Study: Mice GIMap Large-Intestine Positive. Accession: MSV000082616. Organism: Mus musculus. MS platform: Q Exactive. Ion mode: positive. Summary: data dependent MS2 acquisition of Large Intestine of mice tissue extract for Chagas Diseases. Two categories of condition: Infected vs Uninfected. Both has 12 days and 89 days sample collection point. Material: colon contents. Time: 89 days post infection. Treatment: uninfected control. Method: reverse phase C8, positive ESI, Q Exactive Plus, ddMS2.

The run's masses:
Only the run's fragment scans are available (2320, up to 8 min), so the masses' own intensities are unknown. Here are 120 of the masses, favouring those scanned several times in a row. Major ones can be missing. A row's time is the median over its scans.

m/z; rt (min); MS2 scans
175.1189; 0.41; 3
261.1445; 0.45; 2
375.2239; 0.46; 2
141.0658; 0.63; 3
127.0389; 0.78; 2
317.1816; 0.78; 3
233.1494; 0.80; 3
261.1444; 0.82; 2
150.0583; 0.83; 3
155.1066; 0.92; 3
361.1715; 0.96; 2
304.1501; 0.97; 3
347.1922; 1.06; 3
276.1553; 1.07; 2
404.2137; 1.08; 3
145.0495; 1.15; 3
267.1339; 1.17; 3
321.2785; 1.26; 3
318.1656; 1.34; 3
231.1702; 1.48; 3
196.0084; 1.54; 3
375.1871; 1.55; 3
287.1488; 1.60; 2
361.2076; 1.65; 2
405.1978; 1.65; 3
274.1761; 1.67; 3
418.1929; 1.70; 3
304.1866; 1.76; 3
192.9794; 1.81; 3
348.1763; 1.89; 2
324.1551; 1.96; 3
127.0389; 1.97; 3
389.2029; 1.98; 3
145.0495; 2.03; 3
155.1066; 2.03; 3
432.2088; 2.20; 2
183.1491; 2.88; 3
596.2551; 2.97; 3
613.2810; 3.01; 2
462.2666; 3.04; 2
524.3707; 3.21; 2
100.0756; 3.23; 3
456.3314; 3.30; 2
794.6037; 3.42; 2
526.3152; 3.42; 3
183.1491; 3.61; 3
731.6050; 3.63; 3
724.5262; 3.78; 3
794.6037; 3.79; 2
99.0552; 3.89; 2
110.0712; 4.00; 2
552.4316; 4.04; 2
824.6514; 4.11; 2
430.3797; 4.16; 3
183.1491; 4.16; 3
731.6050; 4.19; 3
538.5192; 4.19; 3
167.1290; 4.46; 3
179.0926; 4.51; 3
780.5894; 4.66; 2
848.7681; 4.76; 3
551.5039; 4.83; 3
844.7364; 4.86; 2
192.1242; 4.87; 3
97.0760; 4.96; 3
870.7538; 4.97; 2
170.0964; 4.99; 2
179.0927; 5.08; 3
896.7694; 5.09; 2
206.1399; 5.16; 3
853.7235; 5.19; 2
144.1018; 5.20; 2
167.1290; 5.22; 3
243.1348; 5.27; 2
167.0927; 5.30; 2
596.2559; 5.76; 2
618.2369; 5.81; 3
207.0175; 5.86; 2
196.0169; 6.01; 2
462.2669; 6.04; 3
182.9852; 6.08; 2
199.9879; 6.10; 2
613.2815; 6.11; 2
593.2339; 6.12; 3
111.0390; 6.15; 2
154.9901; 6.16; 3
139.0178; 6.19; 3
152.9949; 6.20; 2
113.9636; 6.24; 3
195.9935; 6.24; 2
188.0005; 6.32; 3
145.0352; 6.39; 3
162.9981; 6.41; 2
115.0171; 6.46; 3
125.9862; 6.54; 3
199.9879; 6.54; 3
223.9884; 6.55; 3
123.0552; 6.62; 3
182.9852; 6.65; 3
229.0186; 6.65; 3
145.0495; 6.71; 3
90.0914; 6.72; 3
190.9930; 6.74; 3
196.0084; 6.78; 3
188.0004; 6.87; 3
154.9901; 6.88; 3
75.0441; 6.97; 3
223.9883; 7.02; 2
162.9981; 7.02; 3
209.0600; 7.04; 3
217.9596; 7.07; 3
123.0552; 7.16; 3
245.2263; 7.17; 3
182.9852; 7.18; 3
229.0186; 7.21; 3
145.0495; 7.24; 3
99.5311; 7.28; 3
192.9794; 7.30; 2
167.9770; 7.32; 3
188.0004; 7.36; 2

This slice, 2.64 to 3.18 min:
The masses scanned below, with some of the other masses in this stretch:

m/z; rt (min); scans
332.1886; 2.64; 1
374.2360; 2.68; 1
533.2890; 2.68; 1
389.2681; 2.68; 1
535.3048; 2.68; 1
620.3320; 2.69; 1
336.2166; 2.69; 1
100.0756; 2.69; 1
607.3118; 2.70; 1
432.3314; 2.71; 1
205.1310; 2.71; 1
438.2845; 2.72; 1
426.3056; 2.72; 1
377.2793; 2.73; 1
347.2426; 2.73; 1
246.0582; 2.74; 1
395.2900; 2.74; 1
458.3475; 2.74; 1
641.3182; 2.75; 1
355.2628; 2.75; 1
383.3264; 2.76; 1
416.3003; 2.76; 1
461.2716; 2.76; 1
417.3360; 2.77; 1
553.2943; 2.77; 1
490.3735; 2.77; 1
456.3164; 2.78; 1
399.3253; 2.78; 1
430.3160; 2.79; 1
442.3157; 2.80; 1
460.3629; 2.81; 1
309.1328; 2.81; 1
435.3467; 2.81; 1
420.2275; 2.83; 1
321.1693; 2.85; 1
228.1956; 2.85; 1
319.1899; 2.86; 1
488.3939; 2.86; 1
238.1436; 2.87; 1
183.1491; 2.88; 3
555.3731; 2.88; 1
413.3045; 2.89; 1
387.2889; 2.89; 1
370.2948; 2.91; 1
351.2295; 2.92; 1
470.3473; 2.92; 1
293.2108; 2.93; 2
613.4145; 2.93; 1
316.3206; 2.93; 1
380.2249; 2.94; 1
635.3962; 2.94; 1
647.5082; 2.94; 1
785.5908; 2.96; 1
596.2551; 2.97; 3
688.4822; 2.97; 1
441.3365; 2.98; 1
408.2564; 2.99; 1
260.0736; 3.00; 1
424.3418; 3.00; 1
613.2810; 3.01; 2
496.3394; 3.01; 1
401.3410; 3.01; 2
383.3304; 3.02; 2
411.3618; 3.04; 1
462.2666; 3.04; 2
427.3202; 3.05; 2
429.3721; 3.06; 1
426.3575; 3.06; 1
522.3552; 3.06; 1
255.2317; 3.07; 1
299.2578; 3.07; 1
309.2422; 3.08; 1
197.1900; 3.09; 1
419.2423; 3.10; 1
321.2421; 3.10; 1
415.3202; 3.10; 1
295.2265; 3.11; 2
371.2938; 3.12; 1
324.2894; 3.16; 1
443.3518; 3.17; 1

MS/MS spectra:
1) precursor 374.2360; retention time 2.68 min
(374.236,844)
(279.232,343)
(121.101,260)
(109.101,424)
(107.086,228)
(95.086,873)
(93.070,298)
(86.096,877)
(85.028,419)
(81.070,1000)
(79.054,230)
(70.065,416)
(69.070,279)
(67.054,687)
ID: Formula only (level 4): C19H35NO4S, [M+H]+.
Fragment ions: 374.236 C19H36NO4S+ (precursor); 279.232 C18H31O2+ (loss of CH5NO2S); 121.101 C9H13+; 109.101 C8H13+; 107.086 C8H11+; 95.086 C7H11+; 93.070 C7H9+; 86.096 C5H12N+; 85.028 C4H5O2+; 81.070 C6H9+; 79.054 C6H7+; 70.065 C4H8N+; 69.070 C5H9+; 67.054 C5H7+

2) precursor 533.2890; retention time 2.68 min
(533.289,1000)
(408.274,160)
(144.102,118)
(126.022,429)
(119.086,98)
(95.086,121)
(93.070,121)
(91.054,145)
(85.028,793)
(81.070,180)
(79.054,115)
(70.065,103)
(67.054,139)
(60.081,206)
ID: Ion formula probably C25H45N2O8S+.
Fragment ions: 533.289 C25H45N2O8S+ (precursor); 408.274 C23H38NO5+; 144.102 C7H14NO2+; 126.022 C2H8NO3S+; 119.086 C9H11+; 95.086 C7H11+; 93.070 C7H9+; 91.054 C7H7+; 85.028 C4H5O2+; 81.070 C6H9+; 79.054 C6H7+; 70.065 C4H8N+; 67.054 C5H7+; 60.081 C3H10N+
Possible structures for C25H44N2O8S [M+H]+ (probability): C[N+](C)(C)CC(CC(=O)[O-])OC(=O)CCCCC=CCC=CCCCCCC(=O)NCCS(=O)(=O)O (in silico), p=0.15; not listed, p=0.85

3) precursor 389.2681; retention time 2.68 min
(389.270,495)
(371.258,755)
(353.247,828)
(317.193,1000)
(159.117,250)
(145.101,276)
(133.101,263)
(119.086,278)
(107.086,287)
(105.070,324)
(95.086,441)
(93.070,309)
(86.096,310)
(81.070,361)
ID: Losses from the precursor: H2O to 371.258, 2 H2O to 353.247. Fragments with one fitting formula: 159.117 C12H15+, 145.101 C11H13+, 133.101 C10H13+, 119.086 C9H11+, 107.086 C8H11+, 105.070 C8H9+, 95.086 C7H11+, 93.070 C7H9+, 86.096 C5H12N+, 81.070 C6H9+. Commonly read as 86.096 (leucine or isoleucine immonium), though other structures fit.

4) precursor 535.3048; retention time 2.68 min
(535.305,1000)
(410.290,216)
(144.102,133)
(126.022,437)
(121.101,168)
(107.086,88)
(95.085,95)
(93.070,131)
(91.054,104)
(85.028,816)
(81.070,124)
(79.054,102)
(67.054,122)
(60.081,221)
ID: Ion C25H47N2O8S+, likely [M+H]+ of C25H46N2O8S; structure open.
Fragment ions: 535.305 C25H47N2O8S+ (precursor); 410.290 C23H40NO5+; 144.102 C7H14NO2+; 126.022 C2H8NO3S+; 121.101 C9H13+; 107.086 C8H11+; 95.085 C7H11+; 93.070 C7H9+; 91.054 C7H7+; 85.028 C4H5O2+; 81.070 C6H9+; 79.054 C6H7+; 67.054 C5H7+; 60.081 C3H10N+
Possible structures for C25H46N2O8S [M+H]+ (probability): C[N+](C)(C)CC(CC(=O)[O-])OC(=O)CCCCCCCC=CCCCCCC(=O)NCCS(=O)(=O)O (in silico), p=0.18; not listed, p=0.82

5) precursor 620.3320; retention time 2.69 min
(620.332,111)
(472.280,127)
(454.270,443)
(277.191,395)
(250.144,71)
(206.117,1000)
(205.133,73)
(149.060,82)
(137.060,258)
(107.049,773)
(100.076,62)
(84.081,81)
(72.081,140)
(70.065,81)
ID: Ion C35H46N3O7+, likely [M+H]+ of C35H45N3O7; structure open.
Fragment ions: 620.332 C35H46N3O7+ (precursor); 472.280 C26H38N3O5+; 454.270 C26H36N3O4+; 277.191 C16H25N2O2+; 250.144 C14H20NO3+; 206.117 C12H16NO2+; 205.133 C12H17N2O+; 149.060 C9H9O2+; 137.060 C8H9O2+; 107.049 C7H7O+; 100.076 C5H10NO+; 84.081 C5H10N+; 72.081 C4H10N+; 70.065 C4H8N+
Possible structures for C35H45N3O7 [M+H]+ (probability): COc1cc(CCC(=O)NCCCCN(CCCNC(=O)CCc2ccc(O)cc2)C(=O)CCc2ccc(O)cc2)ccc1O (in silico), p=0.11; COc1cc(CCC(=O)N(CCCCNC(=O)CCc2ccc(O)cc2)CCCNC(=O)CCc2ccc(O)cc2)ccc1O (in silico), p=0.03; not listed, p=0.86

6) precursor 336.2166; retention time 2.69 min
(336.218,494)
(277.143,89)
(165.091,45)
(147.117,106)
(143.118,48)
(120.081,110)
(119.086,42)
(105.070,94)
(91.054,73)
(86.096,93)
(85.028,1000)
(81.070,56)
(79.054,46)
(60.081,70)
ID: The ion is C19H30NO4+.
Fragment ions: 336.218 C19H30NO4+ (precursor); 277.143 C16H21O4+ (loss of C3H9N); 165.091 C10H13O2+; 147.117 C11H15+; 120.081 C8H10N+; 119.086 C9H11+; 105.070 C8H9+; 91.054 C7H7+; 86.096 C5H12N+; 85.028 C4H5O2+; 81.070 C6H9+; 79.054 C6H7+; 60.081 C3H10N+

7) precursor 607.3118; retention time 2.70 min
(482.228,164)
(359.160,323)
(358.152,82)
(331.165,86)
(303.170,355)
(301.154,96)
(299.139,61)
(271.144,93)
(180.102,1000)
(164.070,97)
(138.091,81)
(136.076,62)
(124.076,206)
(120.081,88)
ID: Ion C33H43N4O7+, likely [M+H]+ of C33H42N4O7; structure open.
Fragment ions: 482.228 C26H32N3O6+; 359.160 C19H23N2O5+; 331.165 C18H23N2O4+; 303.170 C17H23N2O3+; 301.154 C17H21N2O3+; 299.139 C17H19N2O3+; 271.144 C16H19N2O2+; 180.102 C10H14NO2+; 164.070 C9H10NO2+; 138.091 C8H12NO+; 136.076 C8H10NO+; 124.076 C7H10NO+; 120.081 C8H10N+

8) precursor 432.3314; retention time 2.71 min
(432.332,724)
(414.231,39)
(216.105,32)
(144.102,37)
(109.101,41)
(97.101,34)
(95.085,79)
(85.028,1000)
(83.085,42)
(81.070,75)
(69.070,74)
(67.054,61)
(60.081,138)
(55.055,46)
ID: CAR 16:0;O2, C23H45NO6, [M+H]+; acylcarnitine by its class-specific fragments. Only the carbons, unsaturation and extra oxygens of the chain are known.
Fragment ions: 432.332 C23H46NO6+ (precursor); 109.101 C8H13+; 95.085 C7H11+; 85.028 C4H5O2+; 83.085 C6H11+; 81.070 C6H9+; 69.070 C5H9+; 67.054 C5H7+; 60.081 C3H10N+; 55.055 C4H7+

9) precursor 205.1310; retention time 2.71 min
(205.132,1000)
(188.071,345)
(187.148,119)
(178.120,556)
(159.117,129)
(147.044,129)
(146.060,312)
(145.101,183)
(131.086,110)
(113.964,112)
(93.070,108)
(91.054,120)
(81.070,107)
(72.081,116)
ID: Ion formula probably C10H18N2NaO+. A better scan would help confirm this.
Fragment ions: 205.132 C10H18N2NaO+ (precursor); 178.120 C9H17NNaO+ (loss of HCN); 131.086 C10H11+; 93.070 C7H9+; 91.054 C7H7+; 81.070 C6H9+; 72.081 C4H10N+

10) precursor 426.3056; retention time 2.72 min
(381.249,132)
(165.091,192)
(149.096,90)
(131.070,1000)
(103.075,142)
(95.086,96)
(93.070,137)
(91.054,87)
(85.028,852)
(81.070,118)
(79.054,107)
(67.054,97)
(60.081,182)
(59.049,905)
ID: Losses from the precursor: C2H7N to 381.249. Formula candidates: C20H44NO8+ 0.66. Assuming C20H44NO8+: fragment formulas: 381.249 C18H37O8+, 165.091 C10H13O2+, 149.096 C10H13O+, 131.070 C6H11O3+, 103.075 C5H11O2+, 95.086 C7H11+, 93.070 C7H9+, 91.054 C7H7+, 85.028 C4H5O2+, 81.070 C6H9+, 79.054 C6H7+, 67.054 C5H7+, 59.049 C3H7O+.

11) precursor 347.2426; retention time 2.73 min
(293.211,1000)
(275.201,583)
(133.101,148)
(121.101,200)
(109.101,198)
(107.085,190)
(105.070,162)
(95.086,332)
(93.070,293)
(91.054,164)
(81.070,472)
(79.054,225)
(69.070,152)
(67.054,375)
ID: Ion C18H35O6+, likely [M+H]+ of C18H34O6; structure open. Class: Fatty Acyls.
Fragment ions: 293.211 C18H29O3+ (loss of 3 H2O); 275.201 C18H27O2+; 133.101 C10H13+; 121.101 C9H13+; 109.101 C8H13+; 107.085 C8H11+; 105.070 C8H9+; 95.086 C7H11+; 93.070 C7H9+; 91.054 C7H7+; 81.070 C6H9+; 79.054 C6H7+; 69.070 C5H9+; 67.054 C5H7+

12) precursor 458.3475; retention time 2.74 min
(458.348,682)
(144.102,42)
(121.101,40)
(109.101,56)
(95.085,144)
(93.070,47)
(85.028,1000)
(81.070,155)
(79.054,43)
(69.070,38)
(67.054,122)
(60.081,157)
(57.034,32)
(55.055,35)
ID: Lipid: CAR 18:1;O2 (C25H47NO6, [M+H]+). Only the carbons, unsaturation and extra oxygens of the chain are known.
Fragment ions: 458.348 C25H48NO6+ (precursor); 144.102 C7H14NO2+; 109.101 C8H13+; 95.085 C7H11+; 93.070 C7H9+; 85.028 C4H5O2+; 81.070 C6H9+; 79.054 C6H7+; 67.054 C5H7+; 60.081 C3H10N+

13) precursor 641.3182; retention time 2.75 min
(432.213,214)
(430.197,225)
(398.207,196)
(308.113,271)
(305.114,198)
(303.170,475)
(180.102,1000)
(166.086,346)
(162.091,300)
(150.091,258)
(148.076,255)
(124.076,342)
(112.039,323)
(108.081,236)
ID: Fragments with one fitting formula: 150.091 C9H12NO+, 124.076 C7H10NO+, 112.039 C5H6NO2+, 108.081 C7H10N+. Formula candidates: C33H45N4O9+ 0.13.

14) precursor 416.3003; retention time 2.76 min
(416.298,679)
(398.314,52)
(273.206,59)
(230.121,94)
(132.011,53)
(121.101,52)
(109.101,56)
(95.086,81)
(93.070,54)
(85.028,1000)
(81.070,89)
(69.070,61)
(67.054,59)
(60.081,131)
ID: CAR 15:1;O2, C22H41NO6, [M+H]+; acylcarnitine by its class-specific fragments. The places of the oxygens and of any double bond are not determined.
Fragment ions: 416.298 C22H42NO6+ (precursor); 273.206 C15H29O4+; 121.101 C9H13+; 109.101 C8H13+; 95.086 C7H11+; 93.070 C7H9+; 85.028 C4H5O2+; 81.070 C6H9+; 69.070 C5H9+; 67.054 C5H7+; 60.081 C3H10N+

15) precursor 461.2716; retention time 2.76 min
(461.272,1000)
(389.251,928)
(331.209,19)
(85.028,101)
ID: Ion C21H42NaO9+, likely [M+Na]+ of C21H42O9; structure open. Another ion of the same compound would help confirm this.
Fragment ions: 461.272 C21H42NaO9+ (precursor); 389.251 C18H38NaO7+ (loss of C3H4O2); 85.028 C4H5O2+

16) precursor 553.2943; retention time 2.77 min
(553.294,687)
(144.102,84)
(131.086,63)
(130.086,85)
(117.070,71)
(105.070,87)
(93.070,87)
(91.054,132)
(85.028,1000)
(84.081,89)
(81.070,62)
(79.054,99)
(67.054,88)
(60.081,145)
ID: Formula candidates: C28H45N2O7S+ 0.58. Assuming C28H45N2O7S+: fragments: 144.102 C7H14NO2+, 131.086 C10H11+, 130.086 C6H12NO2+, 117.070 C9H9+, 105.070 C8H9+, 93.070 C7H9+, 91.054 C7H7+, 85.028 C4H5O2+, 84.081 C5H10N+, 81.070 C6H9+, 79.054 C6H7+, 67.054 C5H7+, 60.081 C3H10N+.

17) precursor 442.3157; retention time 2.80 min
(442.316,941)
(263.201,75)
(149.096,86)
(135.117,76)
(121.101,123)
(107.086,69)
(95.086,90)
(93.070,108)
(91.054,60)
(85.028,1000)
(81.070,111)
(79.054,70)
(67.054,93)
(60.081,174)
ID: Lipid: CAR 17:2;O2 (C24H43NO6, [M+H]+). The places of the oxygens and of any double bond are not determined.
Fragment ions: 442.316 C24H44NO6+ (precursor); 263.201 C17H27O2+; 149.096 C10H13O+; 135.117 C10H15+; 121.101 C9H13+; 107.086 C8H11+; 95.086 C7H11+; 93.070 C7H9+; 91.054 C7H7+; 85.028 C4H5O2+; 81.070 C6H9+; 79.054 C6H7+; 67.054 C5H7+; 60.081 C3H10N+

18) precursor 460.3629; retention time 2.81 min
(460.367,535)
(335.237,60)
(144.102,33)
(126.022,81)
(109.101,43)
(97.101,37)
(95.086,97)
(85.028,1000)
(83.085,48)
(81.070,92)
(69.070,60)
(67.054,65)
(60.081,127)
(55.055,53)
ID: Level 3: CAR 18:0;O2 | C25H49NO6 | [M+H]+.
Fragment ions: 460.367 C25H50NO6+ (precursor); 109.101 C8H13+; 95.086 C7H11+; 85.028 C4H5O2+; 83.085 C6H11+; 81.070 C6H9+; 69.070 C5H9+; 67.054 C5H7+; 60.081 C3H10N+; 55.055 C4H7+

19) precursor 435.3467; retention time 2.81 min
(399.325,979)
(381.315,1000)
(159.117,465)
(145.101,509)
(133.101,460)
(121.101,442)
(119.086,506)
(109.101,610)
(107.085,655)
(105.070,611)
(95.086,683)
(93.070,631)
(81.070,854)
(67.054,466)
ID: Losses from the precursor: 2 H2O to 399.325, 3 H2O to 381.315. Fragments with one fitting formula: 159.117 C12H15+, 145.101 C11H13+, 133.101 C10H13+, 121.101 C9H13+, 119.086 C9H11+, 109.101 C8H13+, 107.085 C8H11+, 105.070 C8H9+, 95.086 C7H11+, 93.070 C7H9+, 81.070 C6H9+, 67.054 C5H7+.

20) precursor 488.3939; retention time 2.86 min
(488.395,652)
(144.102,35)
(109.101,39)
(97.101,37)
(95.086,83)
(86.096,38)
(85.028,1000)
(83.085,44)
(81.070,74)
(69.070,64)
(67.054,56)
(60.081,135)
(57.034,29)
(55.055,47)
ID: Fragments are those of a acylcarnitine. Mass fits CAR 20:0;O2, C27H53NO6, as [M+H]+. Only the carbons, unsaturation and extra oxygens of the chain are known.
Fragment ions: 488.395 C27H54NO6+ (precursor); 95.086 C7H11+; 85.028 C4H5O2+; 83.085 C6H11+; 81.070 C6H9+; 69.070 C5H9+; 67.054 C5H7+; 60.081 C3H10N+; 55.055 C4H7+

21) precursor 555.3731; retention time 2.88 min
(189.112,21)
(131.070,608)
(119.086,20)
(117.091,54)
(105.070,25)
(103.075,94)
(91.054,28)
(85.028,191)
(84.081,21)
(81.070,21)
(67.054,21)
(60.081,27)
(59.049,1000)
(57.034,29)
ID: The ion is C27H55O11+.
Fragment ions: 131.070 C6H11O3+; 117.091 C6H13O2+; 103.075 C5H11O2+; 85.028 C4H5O2+; 59.049 C3H7O+

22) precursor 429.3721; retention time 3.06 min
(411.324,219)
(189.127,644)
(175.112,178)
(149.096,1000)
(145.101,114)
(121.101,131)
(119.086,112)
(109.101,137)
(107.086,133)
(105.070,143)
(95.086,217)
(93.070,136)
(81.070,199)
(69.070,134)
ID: The ion is C29H49O2+.
Fragment ions: 189.127 C13H17O+; 175.112 C12H15O+; 149.096 C10H13O+; 145.101 C11H13+; 121.101 C9H13+; 119.086 C9H11+; 109.101 C8H13+; 107.086 C8H11+; 105.070 C8H9+; 95.086 C7H11+; 93.070 C7H9+; 81.070 C6H9+; 69.070 C5H9+
Possible structures for C29H48O2 [M+H]+ (probability): Cc1c(C)c2c(c(C)c1O)CCC(C)(C=CCC(C)CCCC(C)CCCC(C)C)O2, p=0.08; 25-Hydroxy-26,27-dimethylvitamin D3, C=C1CCC(O)CC1=CC=C1CCCC2(C)C1CCC2C(C)CCCC(O)(CC)CC, p=0.05; Cc1cc(C)c2c(c1C)OC(C)(CCCC(C)CCCC(C)CCCC(C)CO)C=C2 (in silico), p=0.04; not listed, p=0.83

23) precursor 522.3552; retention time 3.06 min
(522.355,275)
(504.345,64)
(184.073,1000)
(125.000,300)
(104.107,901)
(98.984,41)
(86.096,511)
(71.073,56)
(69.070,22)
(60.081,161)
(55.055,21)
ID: Lipid: LPC 18:1 (C26H52NO7P, [M+H]+).
Fragment ions: 522.355 C26H53NO7P+ (precursor); 504.345 C26H51NO6P+ (loss of H2O); 184.073 C5H15NO4P+; 125.000 C2H6O4P+; 104.107 C5H14NO+; 98.984 H4O4P+; 86.096 C5H12N+; 60.081 C3H10N+

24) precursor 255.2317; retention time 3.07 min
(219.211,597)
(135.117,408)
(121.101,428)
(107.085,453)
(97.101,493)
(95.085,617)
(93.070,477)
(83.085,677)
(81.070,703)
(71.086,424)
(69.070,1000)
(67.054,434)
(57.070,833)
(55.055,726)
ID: The ion is C16H31O2+.
Fragment ions: 219.211 C16H27+ (loss of 2 H2O); 135.117 C10H15+; 121.101 C9H13+; 107.085 C8H11+; 97.101 C7H13+; 95.085 C7H11+; 93.070 C7H9+; 83.085 C6H11+; 81.070 C6H9+; 71.086 C5H11+; 69.070 C5H9+; 67.054 C5H7+; 57.070 C4H9+; 55.055 C4H7+

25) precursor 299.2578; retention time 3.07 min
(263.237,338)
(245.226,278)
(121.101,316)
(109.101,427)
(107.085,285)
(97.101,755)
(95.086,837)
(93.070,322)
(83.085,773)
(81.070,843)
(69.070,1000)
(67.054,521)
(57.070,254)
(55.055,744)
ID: The ion is C18H35O3+.
Fragment ions: 263.237 C18H31O+ (loss of 2 H2O); 245.226 C18H29+ (loss of 3 H2O); 121.101 C9H13+; 109.101 C8H13+; 107.085 C8H11+; 97.101 C7H13+; 95.086 C7H11+; 93.070 C7H9+; 83.085 C6H11+; 81.070 C6H9+; 69.070 C5H9+; 67.054 C5H7+; 57.070 C4H9+; 55.055 C4H7+

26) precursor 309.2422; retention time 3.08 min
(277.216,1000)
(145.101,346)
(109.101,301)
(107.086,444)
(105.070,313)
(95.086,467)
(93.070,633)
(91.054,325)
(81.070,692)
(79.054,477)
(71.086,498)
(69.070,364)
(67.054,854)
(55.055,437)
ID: The ion is C19H33O3+.
Fragment ions: 277.216 C18H29O2+ (loss of CH4O); 145.101 C11H13+; 109.101 C8H13+; 107.086 C8H11+; 105.070 C8H9+; 95.086 C7H11+; 93.070 C7H9+; 91.054 C7H7+; 81.070 C6H9+; 79.054 C6H7+; 71.086 C5H11+; 69.070 C5H9+; 67.054 C5H7+; 55.055 C4H7+

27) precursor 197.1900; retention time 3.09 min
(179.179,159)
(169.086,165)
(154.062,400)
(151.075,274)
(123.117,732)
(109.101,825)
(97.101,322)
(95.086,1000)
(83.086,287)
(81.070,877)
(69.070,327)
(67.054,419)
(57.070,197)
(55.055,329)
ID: Ion C13H25O+, likely [M+H]+ of C13H24O; structure open.
Fragment ions: 179.179 C13H23+ (loss of H2O); 123.117 C9H15+ (loss of C4H10O); 109.101 C8H13+ (loss of C5H12O); 97.101 C7H13+; 95.086 C7H11+; 83.086 C6H11+; 81.070 C6H9+; 69.070 C5H9+; 67.054 C5H7+; 57.070 C4H9+; 55.055 C4H7+
Possible structures for C13H24O [M+H]+ (probability): 4-(2,6,6-Trimethyl-1-cyclohexenyl)-2-butanol, CC1=C(CCC(C)O)C(C)(C)CCC1, p=0.09; 2,6-dimethyl-2-(4-methylpent-4-enyl)oxane, C=C(C)CCCC1(C)CCCC(C)O1, p=0.06; not listed, p=0.85

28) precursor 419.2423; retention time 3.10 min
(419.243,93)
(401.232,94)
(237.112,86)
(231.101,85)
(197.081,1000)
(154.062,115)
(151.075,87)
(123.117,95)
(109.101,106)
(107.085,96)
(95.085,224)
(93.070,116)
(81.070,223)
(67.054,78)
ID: The ion is C24H35O6+.
Fragment ions: 419.243 C24H35O6+ (precursor); 401.232 C24H33O5+ (loss of H2O); 237.112 C13H17O4+; 231.101 C14H15O3+; 197.081 C10H13O4+; 154.062 C8H10O3+•; 151.075 C9H11O2+; 123.117 C9H15+; 109.101 C8H13+; 107.085 C8H11+; 95.085 C7H11+; 93.070 C7H9+; 81.070 C6H9+; 67.054 C5H7+

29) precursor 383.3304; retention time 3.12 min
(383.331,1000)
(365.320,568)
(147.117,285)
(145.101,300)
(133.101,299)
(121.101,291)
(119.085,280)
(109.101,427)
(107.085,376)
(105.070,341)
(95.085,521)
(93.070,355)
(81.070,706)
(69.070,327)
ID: The ion is C27H43O+.
Fragment ions: 383.331 C27H43O+ (precursor); 365.320 C27H41+ (loss of H2O); 147.117 C11H15+; 145.101 C11H13+; 133.101 C10H13+; 121.101 C9H13+; 119.085 C9H11+; 109.101 C8H13+; 107.085 C8H11+; 105.070 C8H9+; 95.085 C7H11+; 93.070 C7H9+; 81.070 C6H9+; 69.070 C5H9+

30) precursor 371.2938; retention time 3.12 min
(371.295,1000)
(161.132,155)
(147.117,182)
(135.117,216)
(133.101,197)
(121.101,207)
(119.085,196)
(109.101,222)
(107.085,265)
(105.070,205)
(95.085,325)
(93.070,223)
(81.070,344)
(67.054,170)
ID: The ion is C25H39O2+.
Fragment ions: 371.295 C25H39O2+ (precursor); 161.132 C12H17+; 147.117 C11H15+; 135.117 C10H15+; 133.101 C10H13+; 121.101 C9H13+; 119.085 C9H11+; 109.101 C8H13+; 107.085 C8H11+; 105.070 C8H9+; 95.085 C7H11+; 93.070 C7H9+; 81.070 C6H9+; 67.054 C5H7+

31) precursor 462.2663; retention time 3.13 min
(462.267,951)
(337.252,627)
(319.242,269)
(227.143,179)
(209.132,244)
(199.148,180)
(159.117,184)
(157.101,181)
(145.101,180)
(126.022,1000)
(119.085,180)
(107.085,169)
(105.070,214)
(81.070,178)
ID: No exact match. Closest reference: Taurocholic acid, CC(CCC(=O)NCCS(=O)(=O)O)C1CCC2C3C(O)CC4CC(O)CCC4(C)C3CC(O)C12C ([M+H-2H2O]+ 480.2778), shifted by -18.0106 (-H2O). That gives C26H40NO4S+.
Fragment ions: 462.267 C26H40NO4S+ (precursor); 337.252 C24H33O+; 319.242 C24H31+; 209.132 C16H17+; 199.148 C15H19+; 159.117 C12H15+; 157.101 C12H13+; 145.101 C11H13+; 126.022 C2H8NO3S+; 119.085 C9H11+; 107.085 C8H11+; 105.070 C8H9+; 81.070 C6H9+

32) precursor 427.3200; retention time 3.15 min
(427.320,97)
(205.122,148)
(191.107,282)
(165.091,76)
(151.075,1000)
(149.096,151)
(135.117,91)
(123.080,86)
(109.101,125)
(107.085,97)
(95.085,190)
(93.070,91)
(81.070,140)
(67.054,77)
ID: The ion is C28H43O3+.
Fragment ions: 427.320 C28H43O3+ (precursor); 205.122 C13H17O2+; 191.107 C12H15O2+; 165.091 C10H13O2+; 151.075 C9H11O2+; 149.096 C10H13O+; 135.117 C10H15+; 123.080 C8H11O+; 109.101 C8H13+; 107.085 C8H11+; 95.085 C7H11+; 93.070 C7H9+; 81.070 C6H9+; 67.054 C5H7+
Possible structures for C28H42O3 [M+H]+ (probability): 13'-Hydroxy-gamma-tocotrienol, CC(=CCCC(C)=CCCC(C)=CCCC1(C)CCc2cc(O)c(C)c(C)c2O1)CO, p=0.17; not listed, p=0.83

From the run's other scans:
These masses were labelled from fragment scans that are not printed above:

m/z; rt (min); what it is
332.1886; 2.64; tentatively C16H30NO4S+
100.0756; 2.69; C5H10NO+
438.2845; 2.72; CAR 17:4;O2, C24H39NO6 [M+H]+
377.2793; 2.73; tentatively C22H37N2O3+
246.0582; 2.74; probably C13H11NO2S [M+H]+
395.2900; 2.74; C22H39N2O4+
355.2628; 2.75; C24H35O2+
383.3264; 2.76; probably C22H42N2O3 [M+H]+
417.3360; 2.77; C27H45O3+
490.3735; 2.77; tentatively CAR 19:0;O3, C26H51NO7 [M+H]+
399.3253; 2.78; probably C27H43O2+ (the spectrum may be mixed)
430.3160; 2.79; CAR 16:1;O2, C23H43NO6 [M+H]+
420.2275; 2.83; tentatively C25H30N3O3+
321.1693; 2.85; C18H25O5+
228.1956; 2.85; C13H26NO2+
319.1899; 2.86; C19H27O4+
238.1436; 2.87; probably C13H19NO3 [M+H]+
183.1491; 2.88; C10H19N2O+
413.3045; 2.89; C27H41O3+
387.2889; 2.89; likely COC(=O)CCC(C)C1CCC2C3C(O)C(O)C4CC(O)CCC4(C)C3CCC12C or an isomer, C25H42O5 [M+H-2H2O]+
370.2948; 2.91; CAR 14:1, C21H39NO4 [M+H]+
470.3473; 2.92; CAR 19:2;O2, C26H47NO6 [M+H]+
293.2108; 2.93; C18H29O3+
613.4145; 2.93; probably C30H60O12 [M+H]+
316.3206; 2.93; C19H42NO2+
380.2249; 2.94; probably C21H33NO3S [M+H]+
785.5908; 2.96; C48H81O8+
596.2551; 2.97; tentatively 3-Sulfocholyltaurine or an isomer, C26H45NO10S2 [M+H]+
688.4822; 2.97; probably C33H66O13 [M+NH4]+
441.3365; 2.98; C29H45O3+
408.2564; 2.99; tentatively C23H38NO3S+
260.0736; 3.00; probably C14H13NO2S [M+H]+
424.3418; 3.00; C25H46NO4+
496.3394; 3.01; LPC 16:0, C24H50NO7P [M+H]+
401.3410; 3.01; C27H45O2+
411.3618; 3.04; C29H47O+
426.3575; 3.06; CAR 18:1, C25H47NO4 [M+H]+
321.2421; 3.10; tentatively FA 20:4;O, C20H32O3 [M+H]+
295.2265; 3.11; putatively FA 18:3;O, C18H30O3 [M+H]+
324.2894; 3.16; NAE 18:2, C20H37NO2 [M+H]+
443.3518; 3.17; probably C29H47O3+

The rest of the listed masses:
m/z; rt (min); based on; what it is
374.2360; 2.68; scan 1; probably C19H35NO4S [M+H]+
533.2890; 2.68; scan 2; tentatively C25H45N2O8S+
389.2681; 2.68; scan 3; not assigned
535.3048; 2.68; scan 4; probably C25H46N2O8S [M+H]+
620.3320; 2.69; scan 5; probably C35H45N3O7 [M+H]+
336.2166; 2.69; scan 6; C19H30NO4+
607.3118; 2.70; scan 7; probably C33H42N4O7 [M+H]+
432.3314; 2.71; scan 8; CAR 16:0;O2, C23H45NO6 [M+H]+
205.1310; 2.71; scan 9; tentatively C10H18N2NaO+
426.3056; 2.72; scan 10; not assigned
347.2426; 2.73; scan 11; probably C18H34O6 [M+H]+
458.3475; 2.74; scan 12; CAR 18:1;O2, C25H47NO6 [M+H]+
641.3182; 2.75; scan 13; not assigned
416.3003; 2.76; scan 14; CAR 15:1;O2, C22H41NO6 [M+H]+
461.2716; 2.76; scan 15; probably C21H42O9 [M+Na]+
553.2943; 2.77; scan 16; not assigned
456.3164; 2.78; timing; probably [M+NH4]+ of the molecule that gives 461.2716 (C21H42O9)
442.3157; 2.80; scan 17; CAR 17:2;O2, C24H43NO6 [M+H]+
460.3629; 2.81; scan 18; CAR 18:0;O2, C25H49NO6 [M+H]+
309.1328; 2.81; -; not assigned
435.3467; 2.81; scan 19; not assigned
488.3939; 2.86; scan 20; CAR 20:0;O2, C27H53NO6 [M+H]+
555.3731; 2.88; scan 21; C27H55O11+
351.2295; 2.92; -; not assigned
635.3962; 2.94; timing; probably [M+Na]+ of the molecule that gives 613.4145 (C30H60O12)
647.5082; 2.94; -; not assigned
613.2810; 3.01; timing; probably [M+NH4]+ of the molecule that gives 596.2551 (tentatively 3-Sulfocholyltaurine or an isomer)
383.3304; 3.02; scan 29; C27H43O+
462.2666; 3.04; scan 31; C26H40NO4S+
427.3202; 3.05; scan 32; C28H43O3+
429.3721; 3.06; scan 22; C29H49O2+
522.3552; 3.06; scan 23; LPC 18:1, C26H52NO7P [M+H]+
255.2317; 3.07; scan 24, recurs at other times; C16H31O2+ (perhaps background, or a peak's tail)
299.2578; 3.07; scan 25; C18H35O3+
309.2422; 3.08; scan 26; C19H33O3+
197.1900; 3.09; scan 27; probably C13H24O [M+H]+
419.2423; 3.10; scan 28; C24H35O6+
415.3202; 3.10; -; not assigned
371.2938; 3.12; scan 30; C25H39O2+

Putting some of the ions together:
- At 2.76 min, 2 masses probably come from one molecule, C21H42O9: 461.2716 [M+Na]+ and 456.3164 [M+NH4]+.
- At 2.93 min, 2 masses probably come from one molecule, C30H60O12: 613.4145 [M+H]+ and 635.3962 [M+Na]+.
- At 2.97 min, 2 masses probably come from one molecule, tentatively 3-Sulfocholyltaurine or an isomer (C26H45NO10S2): 596.2551 [M+H]+ and 613.2810 [M+NH4]+.